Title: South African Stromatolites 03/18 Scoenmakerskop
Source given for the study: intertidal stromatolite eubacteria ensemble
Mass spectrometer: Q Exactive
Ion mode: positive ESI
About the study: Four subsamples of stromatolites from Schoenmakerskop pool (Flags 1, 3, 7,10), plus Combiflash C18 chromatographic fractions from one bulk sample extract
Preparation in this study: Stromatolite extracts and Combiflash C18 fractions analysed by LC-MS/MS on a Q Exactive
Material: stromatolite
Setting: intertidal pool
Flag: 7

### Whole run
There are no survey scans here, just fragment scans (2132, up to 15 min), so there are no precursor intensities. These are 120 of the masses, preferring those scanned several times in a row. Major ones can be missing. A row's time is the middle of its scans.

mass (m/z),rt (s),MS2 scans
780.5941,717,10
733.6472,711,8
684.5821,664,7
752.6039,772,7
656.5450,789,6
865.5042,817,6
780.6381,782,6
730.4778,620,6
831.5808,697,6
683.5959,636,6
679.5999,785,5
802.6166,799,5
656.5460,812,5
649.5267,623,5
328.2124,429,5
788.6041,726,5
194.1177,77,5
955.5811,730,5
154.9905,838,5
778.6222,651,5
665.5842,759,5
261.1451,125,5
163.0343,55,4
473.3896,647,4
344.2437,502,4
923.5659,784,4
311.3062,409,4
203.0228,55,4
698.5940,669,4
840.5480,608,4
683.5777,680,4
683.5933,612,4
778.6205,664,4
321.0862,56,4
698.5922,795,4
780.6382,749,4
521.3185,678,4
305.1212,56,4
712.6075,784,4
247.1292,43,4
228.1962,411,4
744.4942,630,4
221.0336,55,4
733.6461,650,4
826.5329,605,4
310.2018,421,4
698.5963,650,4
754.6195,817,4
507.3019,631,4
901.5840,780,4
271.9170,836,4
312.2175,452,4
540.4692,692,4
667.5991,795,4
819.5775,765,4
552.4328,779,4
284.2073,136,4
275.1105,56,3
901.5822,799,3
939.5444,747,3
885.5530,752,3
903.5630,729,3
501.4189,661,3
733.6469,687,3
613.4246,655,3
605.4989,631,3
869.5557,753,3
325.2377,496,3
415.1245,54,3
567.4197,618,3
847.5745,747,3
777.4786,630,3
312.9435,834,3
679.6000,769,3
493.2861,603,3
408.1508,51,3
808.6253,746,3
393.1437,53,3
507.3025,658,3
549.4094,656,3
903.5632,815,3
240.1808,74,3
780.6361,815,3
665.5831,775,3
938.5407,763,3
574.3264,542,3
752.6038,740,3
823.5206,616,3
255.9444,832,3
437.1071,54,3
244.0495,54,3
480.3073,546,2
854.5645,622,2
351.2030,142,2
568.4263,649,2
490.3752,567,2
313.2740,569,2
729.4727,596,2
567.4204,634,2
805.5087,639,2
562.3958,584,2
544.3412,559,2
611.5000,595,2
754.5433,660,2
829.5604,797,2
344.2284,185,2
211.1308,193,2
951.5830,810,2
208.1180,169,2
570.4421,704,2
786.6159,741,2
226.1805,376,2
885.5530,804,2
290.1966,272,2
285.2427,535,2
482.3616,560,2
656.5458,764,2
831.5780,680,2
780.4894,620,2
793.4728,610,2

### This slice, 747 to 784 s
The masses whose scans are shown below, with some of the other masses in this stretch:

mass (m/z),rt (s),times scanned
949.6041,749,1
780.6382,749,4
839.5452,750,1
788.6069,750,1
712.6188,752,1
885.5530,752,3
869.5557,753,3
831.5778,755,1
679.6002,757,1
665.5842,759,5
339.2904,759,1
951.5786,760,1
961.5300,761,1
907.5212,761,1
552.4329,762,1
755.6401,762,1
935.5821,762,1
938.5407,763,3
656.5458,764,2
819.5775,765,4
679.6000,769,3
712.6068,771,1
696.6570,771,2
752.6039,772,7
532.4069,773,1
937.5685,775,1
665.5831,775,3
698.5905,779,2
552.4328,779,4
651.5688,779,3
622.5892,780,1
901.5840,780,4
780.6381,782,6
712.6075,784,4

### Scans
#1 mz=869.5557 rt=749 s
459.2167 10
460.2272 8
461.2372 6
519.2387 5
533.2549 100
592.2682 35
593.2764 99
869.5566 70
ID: Best ion formula, uncertain: C55H73N4O5+. Estimated probability 0.51.
Possible structures for C55H72N4O5 [M+H]+ (probability): C=Cc1c(C)c2cc3nc(c4c5[nH]c(cc6nc(cc1[nH]2)C(C)=C6CC)c(C)c5C(=O)C4C(=O)OC)C(CCC(=O)OCC=C(C)CCC=C(C)CCCC(C)CCCC(C)C)C3C (in silico) 13%; not listed 87%
Fragment ions: 460.2272: C32H30NO2+; 519.2387: C32H31N4O3+; 533.2549: C33H33N4O3+; 592.2682: C35H36N4O5+•; 593.2764: C35H37N4O5+; 869.5566: C55H73N4O5+ precursor

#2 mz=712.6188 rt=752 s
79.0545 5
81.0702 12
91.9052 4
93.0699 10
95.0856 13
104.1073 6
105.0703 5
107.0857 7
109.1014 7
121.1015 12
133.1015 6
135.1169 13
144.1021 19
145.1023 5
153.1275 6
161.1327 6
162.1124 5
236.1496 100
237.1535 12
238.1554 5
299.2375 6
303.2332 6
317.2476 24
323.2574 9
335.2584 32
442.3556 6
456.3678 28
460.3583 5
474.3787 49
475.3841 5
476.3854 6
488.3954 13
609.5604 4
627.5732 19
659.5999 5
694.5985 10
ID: Fragments with one fitting formula: 161.1327 C12H17+, 153.1275 C10H17O+, 144.1021 C7H14NO2+, 135.1169 C10H15+, 133.1015 C10H13+, 121.1015 C9H13+, 109.1014 C8H13+, 107.0857 C8H11+, 105.0703 C8H9+, 104.1073 C5H14NO+, 95.0856 C7H11+, 93.0699 C7H9+, 81.0702 C6H9+.

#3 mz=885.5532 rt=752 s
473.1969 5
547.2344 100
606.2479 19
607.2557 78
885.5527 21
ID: Ion C55H73N4O6+, likely [M+H]+ of C55H72N4O6; structure open. Estimated probability 0.84. Likely class: Tetrapyrroles and derivatives.
Possible structures for C55H72N4O6 [M+H]+ (probability): Pheophytin-b, C=Cc1c(C)c2cc3nc(c4c5[nH]c(cc6nc(cc1[nH]2)C(C=O)=C6CC)c(C)c5C(=O)C4C(=O)OC)C(CCC(=O)OCC=C(C)CCCC(C)CCCC(C)CCCC(C)C)C3C 58%; not listed 42%
Fragment ions: 547.2344: C33H31N4O4+; 606.2479: C35H34N4O6+•; 607.2557: C35H35N4O6+; 885.5527: C55H73N4O6+ precursor

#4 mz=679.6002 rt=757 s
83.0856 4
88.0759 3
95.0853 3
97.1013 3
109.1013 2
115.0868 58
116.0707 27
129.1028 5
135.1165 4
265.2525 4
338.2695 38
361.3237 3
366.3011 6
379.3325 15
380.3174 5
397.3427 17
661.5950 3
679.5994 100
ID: Ion C41H79N2O5+, likely [M+H]+ of C41H78N2O5; structure open. Estimated probability 0.93.
Possible structures for C41H78N2O5 [M+H]+ (probability): CCCCCCCCC=CCCCCCCCC(=O)OC(CCCCCCCCCCCCCCC)CC(=O)NC(CCCN)C(=O)O (in silico) 10%; CCCCCCCCC=CCCCCCCCC(=O)OC(CCCCCCCCC)CCCCCCCC(=O)NC(CCCN)C(=O)O 10%; not listed 80%
Fragment ions: 83.0856: C6H11+; 88.0759: C4H10NO+; 95.0853: C7H11+; 97.1013: C7H13+; 109.1013: C8H13+; 115.0868: C5H11N2O+; 116.0707: C5H10NO2+; 129.1028: C6H13N2O+; 135.1165: C10H15+; 265.2525: C18H33O+; 338.2695: C20H36NO3+; 366.3011: C22H40NO3+; 379.3325: C23H43N2O2+; 380.3174: C23H42NO3+; 397.3427: C23H45N2O3+; 679.5994: C41H79N2O5+ precursor

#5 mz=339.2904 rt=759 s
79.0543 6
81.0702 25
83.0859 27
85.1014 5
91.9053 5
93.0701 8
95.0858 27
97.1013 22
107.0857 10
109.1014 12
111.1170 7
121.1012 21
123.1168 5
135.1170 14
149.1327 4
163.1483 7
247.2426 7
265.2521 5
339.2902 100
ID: The ion is C21H39O3+. Estimated probability 1.00.
Fragment ions: 79.0543: C6H7+; 81.0702: C6H9+; 83.0859: C6H11+; 85.1014: C6H13+; 93.0701: C7H9+; 95.0858: C7H11+; 97.1013: C7H13+; 107.0857: C8H11+; 109.1014: C8H13+; 111.1170: C8H15+; 121.1012: C9H13+; 123.1168: C9H15+; 135.1170: C10H15+; 149.1327: C11H17+; 163.1483: C12H19+; 247.2426: C18H31+ (loss of C3H8O3); 265.2521: C18H33O+ (loss of C3H6O2); 339.2902: C21H39O3+ precursor

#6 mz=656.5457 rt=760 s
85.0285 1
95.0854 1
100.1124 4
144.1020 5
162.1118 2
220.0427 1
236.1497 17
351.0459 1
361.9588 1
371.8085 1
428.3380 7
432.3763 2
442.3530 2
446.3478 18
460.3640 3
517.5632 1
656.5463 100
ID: DGTS or DGTA betaine lipid; DGTS 28:0; C38H73NO7; [M+H]+.
Fragment ions: 85.0285: C4H5O2+; 95.0854: C7H11+; 100.1124: C6H14N+; 144.1020: C7H14NO2+; 162.1118: C7H16NO3+; 236.1497: C10H22NO5+; 428.3380: C24H46NO5+; 442.3530: C25H48NO5+; 446.3478: C24H48NO6+; 460.3640: C25H50NO6+; 656.5463: C38H74NO7+ precursor

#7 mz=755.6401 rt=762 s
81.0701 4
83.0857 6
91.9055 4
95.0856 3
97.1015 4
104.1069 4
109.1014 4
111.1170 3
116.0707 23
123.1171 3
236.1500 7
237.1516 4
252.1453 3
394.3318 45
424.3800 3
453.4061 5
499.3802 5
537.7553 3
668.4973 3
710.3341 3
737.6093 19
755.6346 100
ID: Fragments with one fitting formula: 123.1171 C9H15+, 116.0707 C5H10NO2+, 111.1170 C8H15+, 109.1014 C8H13+, 104.1069 C5H14NO+, 97.1015 C7H13+, 95.0856 C7H11+, 83.0857 C6H11+, 81.0701 C6H9+.

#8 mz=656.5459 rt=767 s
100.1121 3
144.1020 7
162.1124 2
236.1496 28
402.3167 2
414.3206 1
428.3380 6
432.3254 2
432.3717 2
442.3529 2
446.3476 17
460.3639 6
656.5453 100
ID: Lipid: DGTS 28:0 (C38H73NO7, [M+H]+).
Fragment ions: 100.1121: C6H14N+; 144.1020: C7H14NO2+; 162.1124: C7H16NO3+; 236.1496: C10H22NO5+; 414.3206: C23H44NO5+; 428.3380: C24H46NO5+; 442.3529: C25H48NO5+; 446.3476: C24H48NO6+; 460.3639: C25H50NO6+; 656.5453: C38H74NO7+ precursor

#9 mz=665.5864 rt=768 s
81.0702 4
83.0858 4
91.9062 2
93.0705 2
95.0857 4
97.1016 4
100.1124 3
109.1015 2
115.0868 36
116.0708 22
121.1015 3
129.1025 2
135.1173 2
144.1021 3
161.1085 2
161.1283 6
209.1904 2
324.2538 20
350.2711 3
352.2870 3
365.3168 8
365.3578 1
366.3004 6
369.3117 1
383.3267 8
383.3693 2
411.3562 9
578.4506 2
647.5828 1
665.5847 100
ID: Tentatively CCCCCCCCCC=CCCCCCCCCCC(=O)OC(CCCCCC)CCCCCCC(=O)NC(CCCN)C(=O)O or a related isomer (C40H76N2O5, [M+H]+). Estimated probability 0.52. Likely class: Carboxylic acids and derivatives.
Fragment ions: 81.0702: C6H9+; 83.0858: C6H11+; 93.0705: C7H9+; 95.0857: C7H11+; 97.1016: C7H13+; 100.1124: C6H14N+; 109.1015: C8H13+; 115.0868: C5H11N2O+; 116.0708: C5H10NO2+; 121.1015: C9H13+; 129.1025: C6H13N2O+; 135.1173: C10H15+; 144.1021: C7H14NO2+; 161.1085: C10H13N2+; 161.1283: C7H17N2O2+; 209.1904: C14H25O+; 324.2538: C19H34NO3+; 365.3168: C22H41N2O2+; 366.3004: C22H40NO3+; 369.3117: C21H41N2O3+; 383.3267: C22H43N2O3+; 665.5847: C40H77N2O5+ precursor

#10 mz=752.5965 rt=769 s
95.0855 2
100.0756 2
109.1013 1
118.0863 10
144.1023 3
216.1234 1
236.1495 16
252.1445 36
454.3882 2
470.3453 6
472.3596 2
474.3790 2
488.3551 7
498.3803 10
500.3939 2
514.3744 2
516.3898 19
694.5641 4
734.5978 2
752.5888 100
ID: Fragments with one fitting formula: 144.1023 C7H14NO2+, 118.0863 C5H12NO2+, 100.0756 C5H10NO+.

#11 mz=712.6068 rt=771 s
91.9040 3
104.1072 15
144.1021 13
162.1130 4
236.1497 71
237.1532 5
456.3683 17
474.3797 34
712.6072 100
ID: Lipid: DGTS 32:0 (C42H81NO7, [M+H]+).
Fragment ions: 144.1021: C7H14NO2+; 162.1130: C7H16NO3+; 236.1497: C10H22NO5+; 456.3683: C26H50NO5+; 474.3797: C26H52NO6+; 712.6072: C42H82NO7+ precursor

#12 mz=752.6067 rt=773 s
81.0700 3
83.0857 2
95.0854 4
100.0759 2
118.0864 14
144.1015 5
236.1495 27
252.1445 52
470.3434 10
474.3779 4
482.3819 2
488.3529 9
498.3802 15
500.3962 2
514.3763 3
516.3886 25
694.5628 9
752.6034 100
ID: Ranked ion formulas (unconfirmed): C44H82NO8+, score 0.64. Top candidate: [M+H]+ of C44H81NO8. If C44H82NO8+: assigned product ions: 694.5628 C41H76NO7+, 516.3886 C28H54NO7+, 514.3763 C28H52NO7+, 500.3962 C28H54NO6+, 498.3802 C28H52NO6+, 474.3779 C26H52NO6+, 252.1445 C10H22NO6+, 236.1495 C10H22NO5+, 144.1015 C7H14NO2+, 118.0864 C5H12NO2+, 100.0759 C5H10NO+, 95.0854 C7H11+, 83.0857 C6H11+, 81.0700 C6H9+.

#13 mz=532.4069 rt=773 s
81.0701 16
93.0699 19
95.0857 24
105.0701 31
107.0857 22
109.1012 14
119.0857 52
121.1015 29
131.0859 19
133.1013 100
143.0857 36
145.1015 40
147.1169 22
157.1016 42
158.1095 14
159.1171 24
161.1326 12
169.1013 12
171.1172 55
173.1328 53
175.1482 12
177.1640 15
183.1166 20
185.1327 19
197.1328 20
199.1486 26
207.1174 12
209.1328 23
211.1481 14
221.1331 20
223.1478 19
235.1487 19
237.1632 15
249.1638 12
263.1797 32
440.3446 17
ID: Fragments with one fitting formula: 173.1328 C13H17+, 171.1172 C13H15+, 169.1013 C13H13+, 161.1326 C12H17+, 159.1171 C12H15+, 157.1016 C12H13+, 147.1169 C11H15+, 145.1015 C11H13+, 143.0857 C11H11+, 133.1013 C10H13+, 131.0859 C10H11+, 121.1015 C9H13+, 119.0857 C9H11+, 109.1012 C8H13+, 107.0857 C8H11+, 105.0701 C8H9+, 95.0857 C7H11+, 93.0699 C7H9+, 81.0701 C6H9+.

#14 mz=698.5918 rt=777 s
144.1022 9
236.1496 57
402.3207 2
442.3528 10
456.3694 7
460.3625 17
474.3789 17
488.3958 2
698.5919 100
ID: [M+H]+ of DGTS 31:0, C41H79NO7 (rule-based lipid annotation). Only the total of carbons and double bonds is known.
Fragment ions: 144.1022: C7H14NO2+; 236.1496: C10H22NO5+; 402.3207: C22H44NO5+; 442.3528: C25H48NO5+; 456.3694: C26H50NO5+; 460.3625: C25H50NO6+; 474.3789: C26H52NO6+; 488.3958: C27H54NO6+; 698.5919: C41H80NO7+ precursor

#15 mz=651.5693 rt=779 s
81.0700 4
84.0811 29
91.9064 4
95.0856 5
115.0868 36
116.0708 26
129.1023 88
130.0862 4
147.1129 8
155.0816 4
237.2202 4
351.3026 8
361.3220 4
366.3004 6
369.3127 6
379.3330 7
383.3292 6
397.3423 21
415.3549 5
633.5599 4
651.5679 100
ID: Ion C39H75N2O5+, likely [M+H]+ of C39H74N2O5; structure open. Estimated probability 0.97.
Possible structures for C39H74N2O5 [M+H]+ (probability): CCCCCCC=CCCCCCCCC(=O)OC(CCCCCCCCC)CCCCCCCC(=O)NC(CCCN)C(=O)O 19%; CCCCCCC=CCCCCCCCC(=O)OC(CCCCCCCCCCCCCCC)CC(=O)NC(CCCN)C(=O)O (in silico) 4%; CCCCCCCC=CCCCCCCCC(=O)OC(CCCCCCCC)CCCCCCCC(=O)NC(CCCN)C(=O)O 4%; not listed 73%
Fragment ions: 81.0700: C6H9+; 84.0811: C5H10N+; 95.0856: C7H11+; 115.0868: C5H11N2O+; 116.0708: C5H10NO2+; 129.1023: C6H13N2O+; 130.0862: C6H12NO2+; 147.1129: C6H15N2O2+; 155.0816: C7H11N2O2+; 361.3220: C23H41N2O+; 366.3004: C22H40NO3+; 369.3127: C21H41N2O3+; 379.3330: C23H43N2O2+; 397.3423: C23H45N2O3+; 415.3549: C23H47N2O4+; 633.5599: C39H73N2O4+ (loss of H2O); 651.5679: C39H75N2O5+ precursor

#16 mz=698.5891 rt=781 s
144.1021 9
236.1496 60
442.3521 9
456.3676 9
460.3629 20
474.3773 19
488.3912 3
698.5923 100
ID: Best ion formula, uncertain: C41H80NO7+.
Fragment ions: 144.1021: C7H14NO2+; 236.1496: C10H22NO5+; 442.3521: C25H48NO5+; 456.3676: C26H50NO5+; 460.3629: C25H50NO6+; 474.3773: C26H52NO6+; 698.5923: C41H80NO7+ precursor

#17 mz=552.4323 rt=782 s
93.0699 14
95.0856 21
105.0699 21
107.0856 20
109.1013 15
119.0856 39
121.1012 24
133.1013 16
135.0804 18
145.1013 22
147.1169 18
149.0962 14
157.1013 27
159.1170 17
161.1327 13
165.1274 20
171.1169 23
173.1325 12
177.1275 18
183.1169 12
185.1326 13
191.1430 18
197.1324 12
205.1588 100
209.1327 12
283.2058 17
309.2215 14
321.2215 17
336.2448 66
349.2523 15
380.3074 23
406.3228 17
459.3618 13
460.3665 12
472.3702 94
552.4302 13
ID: Fragments with one fitting formula: 173.1325 C13H17+, 171.1169 C13H15+, 165.1274 C11H17O+, 161.1327 C12H17+, 159.1170 C12H15+, 157.1013 C12H13+, 149.0962 C10H13O+, 147.1169 C11H15+, 145.1013 C11H13+, 135.0804 C9H11O+, 133.1013 C10H13+, 121.1012 C9H13+, 119.0856 C9H11+, 109.1013 C8H13+, 107.0856 C8H11+, 105.0699 C8H9+, 95.0856 C7H11+, 93.0699 C7H9+.

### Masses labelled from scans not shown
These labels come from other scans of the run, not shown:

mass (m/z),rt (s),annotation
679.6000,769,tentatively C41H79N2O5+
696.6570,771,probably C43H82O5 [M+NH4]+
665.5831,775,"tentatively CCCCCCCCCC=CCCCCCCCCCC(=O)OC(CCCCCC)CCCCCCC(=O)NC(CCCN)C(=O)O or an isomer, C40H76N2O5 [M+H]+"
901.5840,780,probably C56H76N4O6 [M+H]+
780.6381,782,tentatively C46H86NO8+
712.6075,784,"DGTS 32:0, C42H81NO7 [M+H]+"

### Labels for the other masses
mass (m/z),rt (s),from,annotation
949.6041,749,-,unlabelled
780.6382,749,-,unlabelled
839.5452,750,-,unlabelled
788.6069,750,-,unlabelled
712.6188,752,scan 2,unlabelled
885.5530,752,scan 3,probably C55H72N4O6 [M+H]+
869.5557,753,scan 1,tentatively C55H73N4O5+
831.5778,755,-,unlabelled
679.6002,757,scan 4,probably C41H78N2O5 [M+H]+
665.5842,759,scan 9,"tentatively CCCCCCCCCC=CCCCCCCCCCC(=O)OC(CCCCCC)CCCCCCC(=O)NC(CCCN)C(=O)O or an isomer, C40H76N2O5 [M+H]+"
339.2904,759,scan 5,C21H39O3+
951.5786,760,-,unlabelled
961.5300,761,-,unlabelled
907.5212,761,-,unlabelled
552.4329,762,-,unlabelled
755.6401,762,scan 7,unlabelled
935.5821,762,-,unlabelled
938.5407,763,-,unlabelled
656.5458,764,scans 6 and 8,"DGTS 28:0, C38H73NO7 [M+H]+"
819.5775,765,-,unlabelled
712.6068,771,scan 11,"DGTS 32:0, C42H81NO7 [M+H]+"
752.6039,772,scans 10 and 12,unlabelled
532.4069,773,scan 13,unlabelled
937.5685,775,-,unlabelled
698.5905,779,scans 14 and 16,"DGTS 31:0, C41H79NO7 [M+H]+"
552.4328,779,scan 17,unlabelled
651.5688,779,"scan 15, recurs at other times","probably C39H74N2O5 [M+H]+ (perhaps background, or a peak's tail)"
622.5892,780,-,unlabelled